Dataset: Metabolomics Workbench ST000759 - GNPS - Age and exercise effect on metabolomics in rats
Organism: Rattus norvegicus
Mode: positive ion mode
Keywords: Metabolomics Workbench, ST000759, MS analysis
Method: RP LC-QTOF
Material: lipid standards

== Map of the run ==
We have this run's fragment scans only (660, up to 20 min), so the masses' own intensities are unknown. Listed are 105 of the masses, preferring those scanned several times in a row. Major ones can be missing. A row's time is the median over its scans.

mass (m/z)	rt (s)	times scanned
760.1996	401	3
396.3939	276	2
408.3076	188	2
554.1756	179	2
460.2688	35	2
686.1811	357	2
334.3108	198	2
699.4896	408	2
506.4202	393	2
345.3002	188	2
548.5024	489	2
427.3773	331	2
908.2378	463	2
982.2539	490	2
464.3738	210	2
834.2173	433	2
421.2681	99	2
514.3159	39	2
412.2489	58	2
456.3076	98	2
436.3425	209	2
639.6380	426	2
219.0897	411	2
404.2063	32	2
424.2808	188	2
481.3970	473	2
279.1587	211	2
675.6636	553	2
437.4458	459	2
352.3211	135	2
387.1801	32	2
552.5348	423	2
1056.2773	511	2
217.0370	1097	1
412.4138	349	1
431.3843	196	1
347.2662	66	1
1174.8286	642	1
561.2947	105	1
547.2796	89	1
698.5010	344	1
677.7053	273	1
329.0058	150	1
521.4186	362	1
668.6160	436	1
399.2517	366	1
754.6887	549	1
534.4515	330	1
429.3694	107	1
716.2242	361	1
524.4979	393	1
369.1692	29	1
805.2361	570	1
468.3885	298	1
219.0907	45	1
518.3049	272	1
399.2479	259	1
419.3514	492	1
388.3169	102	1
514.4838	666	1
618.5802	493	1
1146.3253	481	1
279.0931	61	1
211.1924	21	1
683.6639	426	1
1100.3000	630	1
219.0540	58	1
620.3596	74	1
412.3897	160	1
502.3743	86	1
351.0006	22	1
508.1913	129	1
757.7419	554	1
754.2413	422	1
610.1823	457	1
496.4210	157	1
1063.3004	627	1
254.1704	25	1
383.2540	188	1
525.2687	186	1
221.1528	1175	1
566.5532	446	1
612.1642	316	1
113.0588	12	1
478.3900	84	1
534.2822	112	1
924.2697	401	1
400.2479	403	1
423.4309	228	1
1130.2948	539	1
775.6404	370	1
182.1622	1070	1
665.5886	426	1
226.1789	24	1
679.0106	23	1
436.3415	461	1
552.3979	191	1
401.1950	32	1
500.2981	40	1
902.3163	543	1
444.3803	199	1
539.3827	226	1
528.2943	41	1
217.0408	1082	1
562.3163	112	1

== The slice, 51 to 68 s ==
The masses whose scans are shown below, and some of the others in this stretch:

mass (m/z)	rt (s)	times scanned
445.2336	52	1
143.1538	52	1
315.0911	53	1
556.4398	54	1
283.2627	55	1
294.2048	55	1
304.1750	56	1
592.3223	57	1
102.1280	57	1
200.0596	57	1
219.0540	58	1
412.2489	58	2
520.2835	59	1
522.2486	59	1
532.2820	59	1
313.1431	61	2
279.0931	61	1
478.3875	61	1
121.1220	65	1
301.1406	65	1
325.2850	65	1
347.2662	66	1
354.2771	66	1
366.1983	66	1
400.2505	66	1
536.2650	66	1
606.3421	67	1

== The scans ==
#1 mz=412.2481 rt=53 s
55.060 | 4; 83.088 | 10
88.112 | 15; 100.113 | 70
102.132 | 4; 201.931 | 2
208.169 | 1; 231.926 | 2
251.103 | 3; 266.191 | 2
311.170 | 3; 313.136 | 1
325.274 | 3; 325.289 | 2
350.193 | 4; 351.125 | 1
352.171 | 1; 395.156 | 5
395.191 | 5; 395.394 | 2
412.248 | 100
Candidate ion formulas, none certain: C22H38NO4S+ 0.09. Low-mass fragments fit 100.113 C6H14N+, 88.112 C5H14N+.

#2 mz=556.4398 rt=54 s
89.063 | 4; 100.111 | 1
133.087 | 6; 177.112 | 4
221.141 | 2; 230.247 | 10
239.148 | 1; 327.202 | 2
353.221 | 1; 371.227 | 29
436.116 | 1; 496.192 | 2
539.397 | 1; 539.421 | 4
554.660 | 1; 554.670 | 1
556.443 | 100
Composition C28H62NO9+; not identified further. Estimated probability 0.99.
Annotated peaks:
- 556.443: precursor
- 539.421: C28H59O9+
- 371.227: C16H35O9+
- 327.202: C14H31O8+
- 230.247: C14H32NO+
- 221.141: C10H21O5+
- 177.112: C8H17O4+
- 133.087: C6H13O3+

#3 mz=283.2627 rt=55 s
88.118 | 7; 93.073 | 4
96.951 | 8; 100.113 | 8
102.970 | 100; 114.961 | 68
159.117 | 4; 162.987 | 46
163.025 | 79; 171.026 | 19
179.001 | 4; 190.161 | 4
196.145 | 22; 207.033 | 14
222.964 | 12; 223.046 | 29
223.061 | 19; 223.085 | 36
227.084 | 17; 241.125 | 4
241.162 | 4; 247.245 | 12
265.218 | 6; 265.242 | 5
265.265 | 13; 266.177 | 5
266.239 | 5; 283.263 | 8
Best ion formula, uncertain: C18H35O2+. Some main peaks are unassigned, so the spectrum may be mixed.

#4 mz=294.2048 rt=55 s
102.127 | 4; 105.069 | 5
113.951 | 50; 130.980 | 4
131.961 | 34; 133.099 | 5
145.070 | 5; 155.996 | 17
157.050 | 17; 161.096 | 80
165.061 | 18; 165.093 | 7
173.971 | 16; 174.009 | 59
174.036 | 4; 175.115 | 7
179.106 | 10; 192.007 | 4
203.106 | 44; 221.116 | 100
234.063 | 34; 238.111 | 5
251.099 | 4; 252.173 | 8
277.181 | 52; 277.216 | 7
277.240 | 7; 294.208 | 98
Composition C17H28NO3+; not identified further. This scan alone may not settle the call.

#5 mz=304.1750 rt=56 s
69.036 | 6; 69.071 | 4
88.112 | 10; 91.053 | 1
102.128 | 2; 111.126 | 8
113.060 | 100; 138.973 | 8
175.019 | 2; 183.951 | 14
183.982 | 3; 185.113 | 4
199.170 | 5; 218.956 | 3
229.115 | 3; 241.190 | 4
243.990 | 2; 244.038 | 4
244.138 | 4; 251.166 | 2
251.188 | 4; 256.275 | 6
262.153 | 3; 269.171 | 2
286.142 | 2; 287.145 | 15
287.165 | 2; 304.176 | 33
Candidate ion formulas, none certain: C14H26NO6+ 0.20. Low-mass fragments fit 88.112 C5H14N+.

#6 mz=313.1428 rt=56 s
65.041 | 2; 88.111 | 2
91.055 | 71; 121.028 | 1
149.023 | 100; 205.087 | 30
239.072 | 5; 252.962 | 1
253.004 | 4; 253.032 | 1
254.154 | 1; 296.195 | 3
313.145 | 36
[M+H]+ of C19H20O4; probably Benzyl butyl phthalate, CCCCOC(=O)c1ccccc1C(=O)OCc1ccccc1 or a near isomer. Estimated probability 0.81.
Chance of each structure for C19H20O4 [M+H]+:
- Benzyl butyl phthalate, CCCCOC(=O)c1ccccc1C(=O)OCc1ccccc1, p=0.45
- other, p=0.55
Annotated peaks:
- 313.145: precursor
- 239.072: C15H11O3+
- 205.087: C12H13O3+
- 149.023: C8H5O3+
- 91.055: C7H7+

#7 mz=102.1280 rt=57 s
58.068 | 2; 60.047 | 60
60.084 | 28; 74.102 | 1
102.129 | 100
Best ion formula, uncertain: C6H16N+.

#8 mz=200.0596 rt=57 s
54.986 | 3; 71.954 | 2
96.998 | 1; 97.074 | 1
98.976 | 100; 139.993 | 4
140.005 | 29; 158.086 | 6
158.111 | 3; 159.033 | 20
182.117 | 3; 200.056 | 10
Likely calcium adduct ion: CaC7H14NO3+. Estimated probability 0.58.

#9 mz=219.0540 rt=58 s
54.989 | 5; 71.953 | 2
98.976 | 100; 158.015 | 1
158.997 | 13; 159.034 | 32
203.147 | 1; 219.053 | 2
Reads as metal adduct ion. Estimated probability 0.60.

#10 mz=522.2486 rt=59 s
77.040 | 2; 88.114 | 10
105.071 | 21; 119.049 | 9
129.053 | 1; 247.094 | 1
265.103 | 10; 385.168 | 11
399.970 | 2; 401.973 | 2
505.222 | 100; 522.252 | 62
Candidate ion formulas, none certain: C25H41NNaO7S+ 0.25. Neutral losses: NH3 to 505.222. Low-mass fragments fit 88.114 C5H14N+.

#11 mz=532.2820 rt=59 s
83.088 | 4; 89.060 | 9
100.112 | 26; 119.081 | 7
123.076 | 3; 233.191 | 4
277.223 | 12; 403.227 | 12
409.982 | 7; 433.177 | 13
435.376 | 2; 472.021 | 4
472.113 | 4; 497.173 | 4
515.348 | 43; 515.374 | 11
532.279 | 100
Low-mass fragments fit 100.112 C6H14N+, 89.060 C4H9O2+. Possible markers: 89.060 (polyethylene glycol unit).

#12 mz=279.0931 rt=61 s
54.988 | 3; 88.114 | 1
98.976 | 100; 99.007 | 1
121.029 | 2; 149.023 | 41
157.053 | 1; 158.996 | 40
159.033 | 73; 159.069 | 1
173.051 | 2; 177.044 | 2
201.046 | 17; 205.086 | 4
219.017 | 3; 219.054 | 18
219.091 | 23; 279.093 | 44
Reads as metal adduct ion. Estimated probability 0.62.

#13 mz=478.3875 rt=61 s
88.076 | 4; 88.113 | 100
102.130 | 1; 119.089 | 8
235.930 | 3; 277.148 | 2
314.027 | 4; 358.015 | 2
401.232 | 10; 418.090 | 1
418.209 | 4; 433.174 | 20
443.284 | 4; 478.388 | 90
Best ion formula, uncertain: C29H52NO4+. This scan alone may not settle the call. Estimated probability 0.74.
Annotated peaks:
- 478.388: precursor
- 88.113: C5H14N+
- 88.076: C4H10NO+

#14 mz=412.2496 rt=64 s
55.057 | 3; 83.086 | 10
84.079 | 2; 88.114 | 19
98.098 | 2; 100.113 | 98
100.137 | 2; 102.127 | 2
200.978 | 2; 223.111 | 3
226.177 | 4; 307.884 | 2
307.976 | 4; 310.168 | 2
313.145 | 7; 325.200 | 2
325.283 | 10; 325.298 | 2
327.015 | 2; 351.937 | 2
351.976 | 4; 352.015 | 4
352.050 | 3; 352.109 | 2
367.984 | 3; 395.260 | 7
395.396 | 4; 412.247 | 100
Candidate ion formulas, none certain: C22H38NO4S+ 0.28. Low-mass fragments fit 100.113 C6H14N+, 88.114 C5H14N+, 83.086 C6H11+.

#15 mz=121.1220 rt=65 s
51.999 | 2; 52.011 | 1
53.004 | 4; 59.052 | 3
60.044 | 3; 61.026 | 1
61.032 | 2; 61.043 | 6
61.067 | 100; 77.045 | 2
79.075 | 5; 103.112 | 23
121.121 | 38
Best ion formula, uncertain: C6H17O2+. Some main peaks are unassigned, so the spectrum may be mixed.

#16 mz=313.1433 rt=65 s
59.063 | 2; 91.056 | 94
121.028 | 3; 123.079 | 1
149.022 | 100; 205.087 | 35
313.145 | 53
[M+H]+ of C19H20O4; probably Benzyl butyl phthalate, CCCCOC(=O)c1ccccc1C(=O)OCc1ccccc1 or a near isomer. Estimated probability 0.81. Likely class: Benzene and substituted derivatives.
Chance of each structure for C19H20O4 [M+H]+:
- Benzyl butyl phthalate, CCCCOC(=O)c1ccccc1C(=O)OCc1ccccc1, p=0.45
- other, p=0.55
Annotated peaks:
- 313.145: precursor
- 205.087: C12H13O3+
- 149.022: C8H5O3+
- 91.056: C7H7+

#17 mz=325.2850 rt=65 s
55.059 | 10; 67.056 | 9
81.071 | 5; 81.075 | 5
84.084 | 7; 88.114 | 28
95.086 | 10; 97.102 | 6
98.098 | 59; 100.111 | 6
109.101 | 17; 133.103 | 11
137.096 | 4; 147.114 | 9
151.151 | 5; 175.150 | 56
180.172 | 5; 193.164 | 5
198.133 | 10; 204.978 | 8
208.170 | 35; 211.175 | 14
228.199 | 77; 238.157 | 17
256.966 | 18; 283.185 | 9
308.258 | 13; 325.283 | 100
Best ion formula, uncertain: C19H37N2O2+. This scan alone may not settle the call. Estimated probability 0.89.
Annotated peaks:
- 325.283: precursor
- 308.258: C19H34NO2+
- 208.170: C13H22NO+
- 175.150: C13H19+
- 147.114: C6H15N2O2+
- 137.096: C9H13O+
- 109.101: C8H13+
- 100.111: C6H14N+
- 98.098: C6H12N+
- 97.102: C7H13+
- 95.086: C7H11+
- 88.114: C5H14N+
- 81.071: C6H9+
- 67.056: C5H7+

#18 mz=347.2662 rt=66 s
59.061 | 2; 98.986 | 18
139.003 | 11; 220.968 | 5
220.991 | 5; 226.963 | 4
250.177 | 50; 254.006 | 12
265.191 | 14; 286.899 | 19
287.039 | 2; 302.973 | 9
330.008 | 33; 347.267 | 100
Composition C19H36N2NaO2+; not identified further. This ion alone may not settle the call.

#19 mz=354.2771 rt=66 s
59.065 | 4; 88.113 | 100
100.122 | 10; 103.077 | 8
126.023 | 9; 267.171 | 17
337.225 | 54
Low-mass fragments fit 103.077 C5H11O2+, 88.113 C5H14N+.

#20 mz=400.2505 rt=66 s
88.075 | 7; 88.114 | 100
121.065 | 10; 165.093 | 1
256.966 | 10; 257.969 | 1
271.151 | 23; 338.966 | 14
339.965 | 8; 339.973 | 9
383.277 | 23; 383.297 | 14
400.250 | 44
Candidate ion formulas, none certain: C21H38NO4S+ 0.23; C24H34NO4+ 0.08. Low-mass fragments fit 88.114 C5H14N+, 88.075 C4H10NO+.

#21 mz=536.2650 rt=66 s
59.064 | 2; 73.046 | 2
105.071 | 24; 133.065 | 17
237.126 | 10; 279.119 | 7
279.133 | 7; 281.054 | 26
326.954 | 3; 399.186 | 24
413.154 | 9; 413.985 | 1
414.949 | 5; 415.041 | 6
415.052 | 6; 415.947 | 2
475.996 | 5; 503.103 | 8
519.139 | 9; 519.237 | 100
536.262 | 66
Candidate ion formulas, none certain: C24H42NO12+ 0.19. Neutral losses: NH3 to 519.237.

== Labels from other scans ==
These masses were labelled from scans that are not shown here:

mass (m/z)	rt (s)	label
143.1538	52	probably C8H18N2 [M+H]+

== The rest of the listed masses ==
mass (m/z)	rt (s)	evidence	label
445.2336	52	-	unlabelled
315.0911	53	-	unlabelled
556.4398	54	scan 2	C28H62NO9+
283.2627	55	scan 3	tentatively C18H35O2+ (the spectrum may be mixed)
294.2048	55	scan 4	probably C17H28NO3+
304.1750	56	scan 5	unlabelled
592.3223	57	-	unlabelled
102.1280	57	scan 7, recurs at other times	tentatively C6H16N+ (perhaps background, or a peak's tail)
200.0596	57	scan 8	probably a calcium adduct ion
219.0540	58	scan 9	probably a metal adduct ion
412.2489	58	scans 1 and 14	unlabelled
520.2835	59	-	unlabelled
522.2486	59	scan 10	unlabelled
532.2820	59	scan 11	unlabelled
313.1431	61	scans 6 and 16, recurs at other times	likely Benzyl butyl phthalate or an isomer, C19H20O4 [M+H]+, usually a lab contaminant (perhaps background, or a peak's tail)
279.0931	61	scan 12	probably a metal adduct ion
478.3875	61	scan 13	tentatively C29H52NO4+
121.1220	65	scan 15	tentatively C6H17O2+ (the spectrum may be mixed)
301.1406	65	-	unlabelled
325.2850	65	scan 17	tentatively C19H37N2O2+
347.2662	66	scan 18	probably C19H36N2NaO2+
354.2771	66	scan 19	unlabelled
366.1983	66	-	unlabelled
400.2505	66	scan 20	unlabelled
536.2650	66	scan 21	unlabelled
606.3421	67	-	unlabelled